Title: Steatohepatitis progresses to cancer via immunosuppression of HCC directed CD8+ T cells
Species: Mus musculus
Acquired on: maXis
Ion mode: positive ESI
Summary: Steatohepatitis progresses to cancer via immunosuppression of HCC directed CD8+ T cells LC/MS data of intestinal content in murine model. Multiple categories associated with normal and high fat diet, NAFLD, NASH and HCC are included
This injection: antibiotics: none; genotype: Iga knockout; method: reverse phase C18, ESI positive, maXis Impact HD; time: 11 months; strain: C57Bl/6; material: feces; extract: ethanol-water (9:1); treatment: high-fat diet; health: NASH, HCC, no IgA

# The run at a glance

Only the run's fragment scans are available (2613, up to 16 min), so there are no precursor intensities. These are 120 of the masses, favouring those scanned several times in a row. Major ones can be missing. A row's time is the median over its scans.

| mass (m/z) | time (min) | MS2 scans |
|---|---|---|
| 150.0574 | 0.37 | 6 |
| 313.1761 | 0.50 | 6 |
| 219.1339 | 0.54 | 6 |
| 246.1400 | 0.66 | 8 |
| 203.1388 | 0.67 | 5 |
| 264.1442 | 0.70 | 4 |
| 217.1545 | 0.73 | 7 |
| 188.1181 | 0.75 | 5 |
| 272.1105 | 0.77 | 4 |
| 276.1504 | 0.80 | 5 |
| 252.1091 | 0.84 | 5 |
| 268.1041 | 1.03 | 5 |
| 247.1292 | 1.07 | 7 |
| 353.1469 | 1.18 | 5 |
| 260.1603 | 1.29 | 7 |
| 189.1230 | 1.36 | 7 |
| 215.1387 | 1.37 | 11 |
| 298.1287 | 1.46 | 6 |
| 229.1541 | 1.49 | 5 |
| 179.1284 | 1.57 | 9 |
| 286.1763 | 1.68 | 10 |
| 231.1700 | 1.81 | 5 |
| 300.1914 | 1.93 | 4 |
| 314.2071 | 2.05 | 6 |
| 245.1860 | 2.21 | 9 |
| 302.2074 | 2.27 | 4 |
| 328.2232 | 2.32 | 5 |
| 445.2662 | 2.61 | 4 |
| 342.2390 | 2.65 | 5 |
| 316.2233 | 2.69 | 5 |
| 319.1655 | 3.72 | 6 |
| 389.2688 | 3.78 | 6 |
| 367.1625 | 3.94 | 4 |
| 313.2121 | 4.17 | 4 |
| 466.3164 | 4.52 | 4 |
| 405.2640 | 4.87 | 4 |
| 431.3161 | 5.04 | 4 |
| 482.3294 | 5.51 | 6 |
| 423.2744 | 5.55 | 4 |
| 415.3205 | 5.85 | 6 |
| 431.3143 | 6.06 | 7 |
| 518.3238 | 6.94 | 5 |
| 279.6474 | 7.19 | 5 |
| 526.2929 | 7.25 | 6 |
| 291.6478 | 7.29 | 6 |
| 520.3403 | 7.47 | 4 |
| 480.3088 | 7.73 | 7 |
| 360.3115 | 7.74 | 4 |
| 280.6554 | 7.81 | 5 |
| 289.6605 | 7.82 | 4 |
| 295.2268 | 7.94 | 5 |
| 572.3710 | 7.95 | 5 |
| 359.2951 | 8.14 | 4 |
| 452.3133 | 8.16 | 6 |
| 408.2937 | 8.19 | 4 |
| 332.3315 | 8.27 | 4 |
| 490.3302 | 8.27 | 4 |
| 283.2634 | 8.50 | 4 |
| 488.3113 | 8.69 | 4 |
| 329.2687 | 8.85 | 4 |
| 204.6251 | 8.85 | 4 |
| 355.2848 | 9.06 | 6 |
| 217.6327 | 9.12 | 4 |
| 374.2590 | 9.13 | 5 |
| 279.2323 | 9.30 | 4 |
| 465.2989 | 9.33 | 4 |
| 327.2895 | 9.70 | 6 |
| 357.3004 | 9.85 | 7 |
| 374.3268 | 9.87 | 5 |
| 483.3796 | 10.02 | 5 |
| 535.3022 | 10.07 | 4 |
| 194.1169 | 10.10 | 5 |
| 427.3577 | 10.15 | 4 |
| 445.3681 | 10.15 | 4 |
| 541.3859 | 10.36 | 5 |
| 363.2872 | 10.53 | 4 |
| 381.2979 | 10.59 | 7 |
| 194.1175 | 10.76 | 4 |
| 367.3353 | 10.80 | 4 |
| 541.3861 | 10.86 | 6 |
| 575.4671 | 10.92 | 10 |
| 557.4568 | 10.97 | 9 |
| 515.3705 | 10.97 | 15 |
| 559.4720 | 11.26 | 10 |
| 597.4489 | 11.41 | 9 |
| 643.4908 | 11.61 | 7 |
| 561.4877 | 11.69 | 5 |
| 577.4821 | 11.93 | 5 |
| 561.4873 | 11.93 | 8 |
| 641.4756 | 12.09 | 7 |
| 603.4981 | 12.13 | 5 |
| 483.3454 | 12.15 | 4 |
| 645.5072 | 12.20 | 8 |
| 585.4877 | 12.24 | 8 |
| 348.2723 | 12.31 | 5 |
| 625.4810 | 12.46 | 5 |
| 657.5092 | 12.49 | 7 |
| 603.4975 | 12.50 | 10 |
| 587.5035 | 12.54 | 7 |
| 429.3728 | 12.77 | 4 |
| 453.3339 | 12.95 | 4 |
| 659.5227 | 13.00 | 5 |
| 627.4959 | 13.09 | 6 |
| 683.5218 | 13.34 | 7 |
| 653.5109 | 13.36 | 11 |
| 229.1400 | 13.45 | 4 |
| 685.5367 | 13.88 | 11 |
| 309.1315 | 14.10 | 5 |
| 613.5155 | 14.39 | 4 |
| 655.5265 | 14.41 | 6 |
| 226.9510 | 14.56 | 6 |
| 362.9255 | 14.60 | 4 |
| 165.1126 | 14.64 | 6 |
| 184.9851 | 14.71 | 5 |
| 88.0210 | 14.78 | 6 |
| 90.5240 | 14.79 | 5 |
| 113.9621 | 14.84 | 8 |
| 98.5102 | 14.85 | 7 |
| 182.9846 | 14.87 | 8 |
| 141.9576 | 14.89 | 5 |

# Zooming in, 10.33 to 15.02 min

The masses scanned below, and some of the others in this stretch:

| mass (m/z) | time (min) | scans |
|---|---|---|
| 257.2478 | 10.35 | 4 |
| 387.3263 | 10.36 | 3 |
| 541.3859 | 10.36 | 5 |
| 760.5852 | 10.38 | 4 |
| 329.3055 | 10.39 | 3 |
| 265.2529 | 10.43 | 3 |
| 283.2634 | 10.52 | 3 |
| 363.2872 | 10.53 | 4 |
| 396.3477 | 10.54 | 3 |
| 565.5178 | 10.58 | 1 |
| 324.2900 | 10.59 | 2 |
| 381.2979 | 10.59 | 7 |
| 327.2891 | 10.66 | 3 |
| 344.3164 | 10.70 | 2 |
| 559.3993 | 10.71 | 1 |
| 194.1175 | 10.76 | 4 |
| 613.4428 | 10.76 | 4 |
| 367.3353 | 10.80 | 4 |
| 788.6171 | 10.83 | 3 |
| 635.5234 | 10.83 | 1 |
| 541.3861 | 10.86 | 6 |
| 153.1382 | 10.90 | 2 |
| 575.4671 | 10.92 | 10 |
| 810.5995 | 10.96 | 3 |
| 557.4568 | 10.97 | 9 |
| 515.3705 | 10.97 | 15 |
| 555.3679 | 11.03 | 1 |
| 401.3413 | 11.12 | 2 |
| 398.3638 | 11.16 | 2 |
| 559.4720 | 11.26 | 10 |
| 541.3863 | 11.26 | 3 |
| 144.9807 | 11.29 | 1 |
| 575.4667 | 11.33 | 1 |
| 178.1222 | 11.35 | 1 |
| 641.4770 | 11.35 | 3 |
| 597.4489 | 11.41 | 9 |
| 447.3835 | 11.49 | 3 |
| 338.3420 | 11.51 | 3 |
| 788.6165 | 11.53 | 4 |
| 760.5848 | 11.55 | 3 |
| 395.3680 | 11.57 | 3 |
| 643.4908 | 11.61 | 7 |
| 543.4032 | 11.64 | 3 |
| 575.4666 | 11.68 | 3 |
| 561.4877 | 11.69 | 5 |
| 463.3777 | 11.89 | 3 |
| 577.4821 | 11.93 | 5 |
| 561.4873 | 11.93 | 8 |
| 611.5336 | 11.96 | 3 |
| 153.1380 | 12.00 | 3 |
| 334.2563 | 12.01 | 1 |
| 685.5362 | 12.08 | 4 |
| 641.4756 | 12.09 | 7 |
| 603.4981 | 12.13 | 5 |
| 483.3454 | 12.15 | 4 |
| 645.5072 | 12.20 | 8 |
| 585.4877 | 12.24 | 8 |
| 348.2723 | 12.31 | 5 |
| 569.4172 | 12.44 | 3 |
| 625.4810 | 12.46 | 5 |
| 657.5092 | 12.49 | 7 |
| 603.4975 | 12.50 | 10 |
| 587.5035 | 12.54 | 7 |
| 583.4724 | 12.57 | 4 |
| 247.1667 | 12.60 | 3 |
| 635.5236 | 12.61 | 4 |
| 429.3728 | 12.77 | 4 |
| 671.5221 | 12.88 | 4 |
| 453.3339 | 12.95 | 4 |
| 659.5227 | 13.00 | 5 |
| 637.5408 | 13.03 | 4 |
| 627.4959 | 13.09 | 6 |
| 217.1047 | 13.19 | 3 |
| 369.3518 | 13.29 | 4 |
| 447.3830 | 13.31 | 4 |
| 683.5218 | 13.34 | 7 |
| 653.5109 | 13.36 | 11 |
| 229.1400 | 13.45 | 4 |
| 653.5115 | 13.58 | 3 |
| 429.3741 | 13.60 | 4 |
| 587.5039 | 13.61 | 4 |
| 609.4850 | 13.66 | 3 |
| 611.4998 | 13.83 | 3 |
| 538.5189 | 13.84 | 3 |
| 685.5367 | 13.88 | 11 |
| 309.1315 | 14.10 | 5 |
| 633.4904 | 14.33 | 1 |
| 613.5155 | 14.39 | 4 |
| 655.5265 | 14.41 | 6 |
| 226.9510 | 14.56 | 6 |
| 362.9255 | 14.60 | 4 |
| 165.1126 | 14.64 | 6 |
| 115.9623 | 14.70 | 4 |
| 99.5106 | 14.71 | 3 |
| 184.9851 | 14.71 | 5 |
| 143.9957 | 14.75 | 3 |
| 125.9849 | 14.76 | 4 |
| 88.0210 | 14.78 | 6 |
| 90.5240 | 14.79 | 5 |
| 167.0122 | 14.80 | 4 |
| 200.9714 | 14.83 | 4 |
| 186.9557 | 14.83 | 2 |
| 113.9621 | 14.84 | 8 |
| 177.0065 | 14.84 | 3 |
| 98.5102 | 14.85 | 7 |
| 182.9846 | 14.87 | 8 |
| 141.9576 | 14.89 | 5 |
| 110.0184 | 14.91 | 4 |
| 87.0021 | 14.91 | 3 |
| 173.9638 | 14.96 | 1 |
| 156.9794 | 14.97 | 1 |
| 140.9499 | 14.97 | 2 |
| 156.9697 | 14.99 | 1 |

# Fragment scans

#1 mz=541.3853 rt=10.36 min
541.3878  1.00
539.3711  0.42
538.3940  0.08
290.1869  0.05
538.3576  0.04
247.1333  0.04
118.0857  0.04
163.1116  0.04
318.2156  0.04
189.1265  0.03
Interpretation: Low-mass fragments fit 163.1116 C11H15O+, 118.0857 C5H12NO2+.

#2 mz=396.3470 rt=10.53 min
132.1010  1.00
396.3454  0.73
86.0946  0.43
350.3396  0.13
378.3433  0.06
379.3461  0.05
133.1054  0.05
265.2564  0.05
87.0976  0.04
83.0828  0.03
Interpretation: Tentatively the lipid FA 18:1 amide of leucine (C24H45NO3, [M+H]+). This scan alone may not settle the call.

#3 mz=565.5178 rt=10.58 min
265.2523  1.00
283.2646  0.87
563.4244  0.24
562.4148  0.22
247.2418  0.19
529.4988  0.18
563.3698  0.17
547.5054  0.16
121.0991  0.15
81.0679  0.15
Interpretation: Ion formula C36H69O4+; adduct and structure open. This scan alone may not settle the call.

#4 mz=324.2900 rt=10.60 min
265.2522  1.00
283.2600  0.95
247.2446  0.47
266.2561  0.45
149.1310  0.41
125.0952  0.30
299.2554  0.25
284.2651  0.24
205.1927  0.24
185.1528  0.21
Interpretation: Ion formula C20H38NO2+; adduct and structure open. This scan alone may not settle the call.

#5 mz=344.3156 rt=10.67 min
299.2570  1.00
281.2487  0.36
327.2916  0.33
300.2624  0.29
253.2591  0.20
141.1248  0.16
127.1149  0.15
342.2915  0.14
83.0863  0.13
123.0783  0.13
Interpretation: Ion formula C20H42NO3+; adduct and structure open.

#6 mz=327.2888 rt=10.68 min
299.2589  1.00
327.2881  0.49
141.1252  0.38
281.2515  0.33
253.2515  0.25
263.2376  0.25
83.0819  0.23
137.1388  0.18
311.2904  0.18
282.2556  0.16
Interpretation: Ion formula C20H39O3+; adduct and structure open. This scan alone may not settle the call. Some main peaks are unassigned, so the spectrum may be mixed.

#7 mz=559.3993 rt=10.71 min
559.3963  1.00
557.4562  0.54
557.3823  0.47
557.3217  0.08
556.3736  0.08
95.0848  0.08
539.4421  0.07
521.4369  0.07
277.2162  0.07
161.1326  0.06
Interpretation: Tentative composition C34H55O6+.

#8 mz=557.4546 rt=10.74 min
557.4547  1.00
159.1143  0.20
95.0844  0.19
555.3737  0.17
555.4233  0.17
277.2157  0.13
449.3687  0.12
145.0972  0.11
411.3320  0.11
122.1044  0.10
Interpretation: Tentative composition C36H61O4+. This scan alone may not settle the call.

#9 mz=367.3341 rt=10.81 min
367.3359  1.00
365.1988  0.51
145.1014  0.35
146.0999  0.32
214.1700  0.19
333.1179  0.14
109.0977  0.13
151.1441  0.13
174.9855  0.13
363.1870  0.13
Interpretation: Tentative composition C27H43+. This scan alone may not settle the call. Some main peaks are unassigned, so the spectrum may be mixed.

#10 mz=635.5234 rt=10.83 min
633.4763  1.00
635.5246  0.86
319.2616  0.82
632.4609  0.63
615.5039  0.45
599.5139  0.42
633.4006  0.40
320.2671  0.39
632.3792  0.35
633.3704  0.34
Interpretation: Tentative composition C39H71O6+. This scan alone may not settle the call. Some main peaks are unassigned, so the spectrum may be mixed.

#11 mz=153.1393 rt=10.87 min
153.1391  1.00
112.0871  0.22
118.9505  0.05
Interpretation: Tentative composition C9H17N2+. This scan alone may not settle the call.

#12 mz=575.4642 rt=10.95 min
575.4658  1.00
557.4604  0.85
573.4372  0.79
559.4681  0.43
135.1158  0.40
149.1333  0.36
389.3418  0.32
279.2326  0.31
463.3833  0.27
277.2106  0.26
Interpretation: Tentative composition C36H63O5+. This scan alone may not settle the call.

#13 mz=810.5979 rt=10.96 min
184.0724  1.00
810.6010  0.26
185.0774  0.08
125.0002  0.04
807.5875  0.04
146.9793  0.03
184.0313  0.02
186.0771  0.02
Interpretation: Likely formula C46H84NO8P ([M+H]+, ion C46H85NO8P+). Class: Glycerophospholipids. This scan alone may not settle the call.

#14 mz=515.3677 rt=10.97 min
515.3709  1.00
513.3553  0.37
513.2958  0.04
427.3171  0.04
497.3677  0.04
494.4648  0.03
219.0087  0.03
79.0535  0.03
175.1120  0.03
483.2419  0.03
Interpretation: Tentative composition C30H52NaO5+. This scan alone may not settle the call.

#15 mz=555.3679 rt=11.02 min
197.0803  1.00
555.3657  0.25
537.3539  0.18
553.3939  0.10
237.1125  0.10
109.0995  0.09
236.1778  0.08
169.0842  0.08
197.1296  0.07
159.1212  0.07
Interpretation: Tentative composition C34H51O6+.
Chance of each structure for C34H50O6 [M+H]+: Ganodermic acid S, CC(=O)OC1CCC2(C)C3=CCC4(C)C(C(C)CCC=C(C)C(=O)O)CC(OC(C)=O)C4(C)C3=CCC2C1(C)C: 0.14; not listed: 0.86

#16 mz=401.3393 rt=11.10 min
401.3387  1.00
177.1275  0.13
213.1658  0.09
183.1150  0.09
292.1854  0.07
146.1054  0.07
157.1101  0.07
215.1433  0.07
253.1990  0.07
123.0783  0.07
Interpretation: Tentative composition C27H45O2+. This scan alone may not settle the call.

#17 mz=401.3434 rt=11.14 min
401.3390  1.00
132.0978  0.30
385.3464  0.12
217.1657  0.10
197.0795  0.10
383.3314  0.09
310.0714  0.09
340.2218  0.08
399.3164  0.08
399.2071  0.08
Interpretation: Tentative composition C27H45O2+. This scan alone may not settle the call.

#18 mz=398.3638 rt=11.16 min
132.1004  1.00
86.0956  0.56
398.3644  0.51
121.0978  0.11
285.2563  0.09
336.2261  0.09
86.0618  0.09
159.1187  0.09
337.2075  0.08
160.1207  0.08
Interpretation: Tentative formulas, best first: C24H48NO3+ 0.71. If right, neutral C24H47NO3, [M+H]+. Low-mass fragments fit 86.0956 C5H12N+.

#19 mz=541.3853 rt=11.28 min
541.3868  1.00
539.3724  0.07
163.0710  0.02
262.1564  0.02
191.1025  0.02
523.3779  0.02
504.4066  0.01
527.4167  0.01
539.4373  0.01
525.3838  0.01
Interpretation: Tentative composition C34H53O5+. This scan alone may not settle the call.

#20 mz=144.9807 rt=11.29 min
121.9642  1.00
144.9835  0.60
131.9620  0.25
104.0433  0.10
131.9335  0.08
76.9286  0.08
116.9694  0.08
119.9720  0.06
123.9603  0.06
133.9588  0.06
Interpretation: Likely inorganic or metal-containing ion.

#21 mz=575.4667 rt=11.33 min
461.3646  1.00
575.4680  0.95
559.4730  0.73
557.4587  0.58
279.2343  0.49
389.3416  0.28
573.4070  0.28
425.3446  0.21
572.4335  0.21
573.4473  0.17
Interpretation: Not annotated.

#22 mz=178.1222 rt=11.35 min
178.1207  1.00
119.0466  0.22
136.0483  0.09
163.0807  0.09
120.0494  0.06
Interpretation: Tentative composition C11H16NO+.

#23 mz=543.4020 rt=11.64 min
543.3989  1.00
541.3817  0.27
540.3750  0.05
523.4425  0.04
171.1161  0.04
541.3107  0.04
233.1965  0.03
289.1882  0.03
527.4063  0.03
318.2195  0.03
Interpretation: Low-mass fragments fit 171.1161 C13H15+.

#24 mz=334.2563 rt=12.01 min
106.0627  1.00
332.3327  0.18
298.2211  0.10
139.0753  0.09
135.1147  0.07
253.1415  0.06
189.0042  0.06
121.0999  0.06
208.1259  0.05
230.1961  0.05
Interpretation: Low-mass fragments fit 121.0999 C9H13+.

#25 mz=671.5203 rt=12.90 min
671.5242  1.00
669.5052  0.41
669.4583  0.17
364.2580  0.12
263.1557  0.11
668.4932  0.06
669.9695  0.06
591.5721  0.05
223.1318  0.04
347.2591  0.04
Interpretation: No annotation.

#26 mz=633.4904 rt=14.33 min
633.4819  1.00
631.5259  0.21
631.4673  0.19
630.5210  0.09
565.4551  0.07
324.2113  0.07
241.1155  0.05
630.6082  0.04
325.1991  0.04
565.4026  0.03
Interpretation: Unknown.

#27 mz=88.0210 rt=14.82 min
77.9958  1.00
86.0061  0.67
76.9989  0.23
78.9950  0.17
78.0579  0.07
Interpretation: Ion formula C3H6NS+; adduct and structure open. This scan alone may not settle the call.

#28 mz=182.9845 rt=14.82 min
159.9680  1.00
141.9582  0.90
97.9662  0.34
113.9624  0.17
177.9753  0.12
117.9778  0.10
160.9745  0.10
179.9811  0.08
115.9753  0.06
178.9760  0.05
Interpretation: Likely inorganic or metal-containing ion.

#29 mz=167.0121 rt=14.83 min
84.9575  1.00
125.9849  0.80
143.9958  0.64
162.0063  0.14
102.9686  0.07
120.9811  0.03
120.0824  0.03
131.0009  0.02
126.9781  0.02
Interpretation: Likely inorganic or metal-containing ion.

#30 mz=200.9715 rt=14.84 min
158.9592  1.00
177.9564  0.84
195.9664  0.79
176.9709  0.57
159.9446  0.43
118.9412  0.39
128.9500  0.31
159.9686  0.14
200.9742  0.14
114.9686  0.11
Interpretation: Likely inorganic or metal-containing ion.

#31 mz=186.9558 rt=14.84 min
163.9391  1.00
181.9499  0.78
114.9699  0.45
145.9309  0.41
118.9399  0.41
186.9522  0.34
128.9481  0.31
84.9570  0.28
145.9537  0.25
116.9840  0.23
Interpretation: Likely inorganic or metal-containing ion.

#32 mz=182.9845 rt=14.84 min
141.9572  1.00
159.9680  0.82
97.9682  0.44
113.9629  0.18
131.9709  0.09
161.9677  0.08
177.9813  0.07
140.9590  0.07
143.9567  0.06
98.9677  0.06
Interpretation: Likely inorganic or metal-containing ion.

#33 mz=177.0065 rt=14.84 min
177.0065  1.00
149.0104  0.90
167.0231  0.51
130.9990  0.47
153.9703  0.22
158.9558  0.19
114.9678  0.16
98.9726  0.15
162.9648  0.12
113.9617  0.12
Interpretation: Likely inorganic or metal-containing ion.

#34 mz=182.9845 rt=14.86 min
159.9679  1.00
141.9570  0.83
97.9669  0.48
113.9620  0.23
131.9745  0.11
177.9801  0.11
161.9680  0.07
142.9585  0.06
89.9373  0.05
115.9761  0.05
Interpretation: Likely inorganic or metal-containing ion.

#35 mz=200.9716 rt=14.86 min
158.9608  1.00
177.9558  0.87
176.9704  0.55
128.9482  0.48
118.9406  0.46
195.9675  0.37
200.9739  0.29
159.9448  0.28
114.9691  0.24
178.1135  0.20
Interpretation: Likely inorganic or metal-containing ion.

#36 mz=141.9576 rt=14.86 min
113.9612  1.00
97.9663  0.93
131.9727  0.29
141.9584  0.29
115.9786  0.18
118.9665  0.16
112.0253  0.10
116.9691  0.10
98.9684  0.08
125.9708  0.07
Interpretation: Likely inorganic or metal-containing ion.

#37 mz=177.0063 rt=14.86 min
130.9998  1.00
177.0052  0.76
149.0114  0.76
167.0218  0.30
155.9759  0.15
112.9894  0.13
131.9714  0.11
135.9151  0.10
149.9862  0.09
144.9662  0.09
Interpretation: Likely metal adduct ion. This scan alone may not settle the call.

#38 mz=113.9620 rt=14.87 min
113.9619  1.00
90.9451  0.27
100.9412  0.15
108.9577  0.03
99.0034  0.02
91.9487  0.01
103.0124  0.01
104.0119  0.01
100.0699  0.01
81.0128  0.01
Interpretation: Likely inorganic or metal-containing ion. This scan alone may not settle the call.

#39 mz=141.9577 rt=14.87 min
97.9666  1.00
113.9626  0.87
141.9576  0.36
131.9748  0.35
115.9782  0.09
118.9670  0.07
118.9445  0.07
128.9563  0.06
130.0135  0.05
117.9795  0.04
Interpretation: Likely inorganic or metal-containing ion.

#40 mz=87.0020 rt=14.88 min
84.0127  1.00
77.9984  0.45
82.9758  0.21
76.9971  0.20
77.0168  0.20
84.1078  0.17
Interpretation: Likely inorganic or metal-containing ion. This scan alone may not settle the call.

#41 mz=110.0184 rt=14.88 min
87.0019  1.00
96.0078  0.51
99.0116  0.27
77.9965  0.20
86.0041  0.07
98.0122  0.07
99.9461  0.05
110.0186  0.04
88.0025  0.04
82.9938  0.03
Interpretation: Likely inorganic or metal-containing ion.

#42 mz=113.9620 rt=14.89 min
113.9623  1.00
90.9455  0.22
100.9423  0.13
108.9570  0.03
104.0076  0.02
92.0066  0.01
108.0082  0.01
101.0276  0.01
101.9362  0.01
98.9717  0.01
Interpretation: Likely inorganic or metal-containing ion. This scan alone may not settle the call.

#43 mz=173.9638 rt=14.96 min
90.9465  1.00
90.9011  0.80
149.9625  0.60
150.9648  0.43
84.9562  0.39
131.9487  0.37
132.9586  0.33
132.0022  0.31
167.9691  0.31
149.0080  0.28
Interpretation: Likely inorganic or metal-containing ion.

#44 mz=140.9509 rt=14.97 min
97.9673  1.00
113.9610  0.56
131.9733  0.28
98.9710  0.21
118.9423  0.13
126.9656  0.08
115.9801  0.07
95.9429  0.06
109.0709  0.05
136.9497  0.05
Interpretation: Likely inorganic or metal-containing ion.

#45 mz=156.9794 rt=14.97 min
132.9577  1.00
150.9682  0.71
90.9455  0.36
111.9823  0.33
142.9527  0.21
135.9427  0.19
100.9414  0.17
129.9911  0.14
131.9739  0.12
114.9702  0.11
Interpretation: Likely inorganic or metal-containing ion.

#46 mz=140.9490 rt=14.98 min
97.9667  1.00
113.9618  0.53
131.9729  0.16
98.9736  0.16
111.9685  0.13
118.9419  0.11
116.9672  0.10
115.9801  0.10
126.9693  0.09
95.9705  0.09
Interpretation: Likely inorganic or metal-containing ion.

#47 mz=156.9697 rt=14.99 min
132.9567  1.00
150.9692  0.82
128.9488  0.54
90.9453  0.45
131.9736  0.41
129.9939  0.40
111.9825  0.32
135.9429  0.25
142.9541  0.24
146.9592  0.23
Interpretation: Likely inorganic or metal-containing ion.

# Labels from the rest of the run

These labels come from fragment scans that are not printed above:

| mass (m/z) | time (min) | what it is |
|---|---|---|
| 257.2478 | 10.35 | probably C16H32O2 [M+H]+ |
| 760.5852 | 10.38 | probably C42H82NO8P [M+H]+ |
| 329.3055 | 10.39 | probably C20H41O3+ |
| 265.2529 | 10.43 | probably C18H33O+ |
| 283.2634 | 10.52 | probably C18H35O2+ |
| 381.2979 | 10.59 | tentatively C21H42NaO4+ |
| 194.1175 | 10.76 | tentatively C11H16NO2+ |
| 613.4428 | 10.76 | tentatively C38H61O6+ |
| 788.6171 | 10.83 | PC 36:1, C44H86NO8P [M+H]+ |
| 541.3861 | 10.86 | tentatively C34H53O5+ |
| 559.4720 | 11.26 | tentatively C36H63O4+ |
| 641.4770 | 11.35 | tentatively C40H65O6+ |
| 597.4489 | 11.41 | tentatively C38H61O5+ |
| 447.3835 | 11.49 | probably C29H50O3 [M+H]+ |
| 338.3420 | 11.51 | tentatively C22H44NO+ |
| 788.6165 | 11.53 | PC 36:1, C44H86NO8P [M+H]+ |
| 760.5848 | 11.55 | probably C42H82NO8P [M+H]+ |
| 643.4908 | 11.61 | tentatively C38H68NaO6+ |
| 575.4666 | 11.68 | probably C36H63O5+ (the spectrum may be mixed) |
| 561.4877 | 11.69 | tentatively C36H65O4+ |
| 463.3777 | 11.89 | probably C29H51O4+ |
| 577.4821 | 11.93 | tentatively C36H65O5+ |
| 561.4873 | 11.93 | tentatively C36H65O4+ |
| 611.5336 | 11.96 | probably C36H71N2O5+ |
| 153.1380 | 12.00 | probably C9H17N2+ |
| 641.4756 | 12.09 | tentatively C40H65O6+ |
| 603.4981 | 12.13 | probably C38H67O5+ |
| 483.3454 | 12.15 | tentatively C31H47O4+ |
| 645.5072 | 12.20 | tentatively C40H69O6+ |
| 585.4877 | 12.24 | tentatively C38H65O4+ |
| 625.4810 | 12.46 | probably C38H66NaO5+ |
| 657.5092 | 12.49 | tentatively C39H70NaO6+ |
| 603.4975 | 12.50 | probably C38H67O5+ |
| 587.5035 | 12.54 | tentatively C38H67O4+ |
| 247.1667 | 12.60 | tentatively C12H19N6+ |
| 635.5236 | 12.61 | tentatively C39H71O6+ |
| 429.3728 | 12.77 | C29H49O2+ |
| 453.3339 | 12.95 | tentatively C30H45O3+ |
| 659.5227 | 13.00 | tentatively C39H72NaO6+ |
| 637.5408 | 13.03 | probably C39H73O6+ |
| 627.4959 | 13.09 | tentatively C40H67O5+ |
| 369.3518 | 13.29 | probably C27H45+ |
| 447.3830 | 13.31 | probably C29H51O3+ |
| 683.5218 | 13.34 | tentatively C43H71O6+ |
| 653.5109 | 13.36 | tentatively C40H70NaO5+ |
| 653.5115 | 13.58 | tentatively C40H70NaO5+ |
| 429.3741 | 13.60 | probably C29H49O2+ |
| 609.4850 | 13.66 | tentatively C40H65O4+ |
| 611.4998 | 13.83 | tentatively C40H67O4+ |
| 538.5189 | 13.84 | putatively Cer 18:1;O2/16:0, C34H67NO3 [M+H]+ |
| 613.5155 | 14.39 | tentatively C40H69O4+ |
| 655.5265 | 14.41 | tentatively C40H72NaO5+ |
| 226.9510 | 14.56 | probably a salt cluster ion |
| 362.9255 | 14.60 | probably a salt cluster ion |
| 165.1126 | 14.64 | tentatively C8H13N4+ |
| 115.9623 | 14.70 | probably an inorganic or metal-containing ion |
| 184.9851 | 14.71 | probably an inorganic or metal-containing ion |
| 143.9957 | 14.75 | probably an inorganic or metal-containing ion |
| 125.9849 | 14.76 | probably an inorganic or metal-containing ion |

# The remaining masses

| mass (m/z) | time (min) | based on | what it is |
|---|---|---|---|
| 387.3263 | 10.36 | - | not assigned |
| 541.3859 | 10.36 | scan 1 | not assigned |
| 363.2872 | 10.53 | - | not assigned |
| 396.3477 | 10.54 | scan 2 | tentatively FA 18:1 amide of leucine, C24H45NO3 [M+H]+ |
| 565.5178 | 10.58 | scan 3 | probably C36H69O4+ |
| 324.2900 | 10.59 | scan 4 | probably C20H38NO2+ |
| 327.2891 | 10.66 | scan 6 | probably C20H39O3+ (the spectrum may be mixed) |
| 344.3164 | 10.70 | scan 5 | probably C20H42NO3+ |
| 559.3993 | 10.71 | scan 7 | tentatively C34H55O6+ |
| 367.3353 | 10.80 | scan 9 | tentatively C27H43+ (the spectrum may be mixed) |
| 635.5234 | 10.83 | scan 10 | tentatively C39H71O6+ (the spectrum may be mixed) |
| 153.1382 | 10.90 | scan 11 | tentatively C9H17N2+ |
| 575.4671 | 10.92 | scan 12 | tentatively C36H63O5+ |
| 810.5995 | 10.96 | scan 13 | probably C46H84NO8P [M+H]+ |
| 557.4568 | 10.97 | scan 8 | tentatively C36H61O4+ |
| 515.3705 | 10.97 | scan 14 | tentatively C30H52NaO5+ |
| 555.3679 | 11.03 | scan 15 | tentatively C34H51O6+ |
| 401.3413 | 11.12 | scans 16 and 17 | tentatively C27H45O2+ |
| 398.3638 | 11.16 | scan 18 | not assigned |
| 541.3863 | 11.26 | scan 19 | tentatively C34H53O5+ |
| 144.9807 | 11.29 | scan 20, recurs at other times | probably an inorganic or metal-containing ion (perhaps background, or a peak's tail) |
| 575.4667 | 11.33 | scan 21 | not assigned |
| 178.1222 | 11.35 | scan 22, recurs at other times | tentatively C11H16NO+ (perhaps background, or a peak's tail) |
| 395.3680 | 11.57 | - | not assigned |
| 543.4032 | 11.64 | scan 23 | not assigned |
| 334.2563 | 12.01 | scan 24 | not assigned |
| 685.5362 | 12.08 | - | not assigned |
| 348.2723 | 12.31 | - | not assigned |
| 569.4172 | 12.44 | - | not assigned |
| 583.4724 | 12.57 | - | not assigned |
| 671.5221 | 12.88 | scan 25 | not assigned |
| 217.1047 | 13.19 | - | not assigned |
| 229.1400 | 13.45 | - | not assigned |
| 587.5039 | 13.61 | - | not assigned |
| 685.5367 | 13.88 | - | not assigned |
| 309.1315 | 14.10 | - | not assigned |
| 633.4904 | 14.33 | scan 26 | not assigned |
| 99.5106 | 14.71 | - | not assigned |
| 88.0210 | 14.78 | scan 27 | probably C3H6NS+ |
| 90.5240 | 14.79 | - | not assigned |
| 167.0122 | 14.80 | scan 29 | probably an inorganic or metal-containing ion |
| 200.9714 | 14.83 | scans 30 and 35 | probably an inorganic or metal-containing ion |
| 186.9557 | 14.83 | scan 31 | probably an inorganic or metal-containing ion |
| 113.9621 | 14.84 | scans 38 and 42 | probably an inorganic or metal-containing ion |
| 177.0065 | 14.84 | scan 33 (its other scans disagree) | probably an inorganic or metal-containing ion |
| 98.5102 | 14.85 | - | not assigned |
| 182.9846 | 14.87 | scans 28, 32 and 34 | probably an inorganic or metal-containing ion |
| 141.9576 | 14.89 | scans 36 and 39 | probably an inorganic or metal-containing ion |
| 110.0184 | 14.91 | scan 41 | probably an inorganic or metal-containing ion |
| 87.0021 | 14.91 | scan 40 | probably an inorganic or metal-containing ion |
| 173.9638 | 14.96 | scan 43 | probably an inorganic or metal-containing ion |
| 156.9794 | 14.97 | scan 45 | probably an inorganic or metal-containing ion |
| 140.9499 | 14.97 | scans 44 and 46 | probably an inorganic or metal-containing ion |
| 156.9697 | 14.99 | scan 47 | probably an inorganic or metal-containing ion |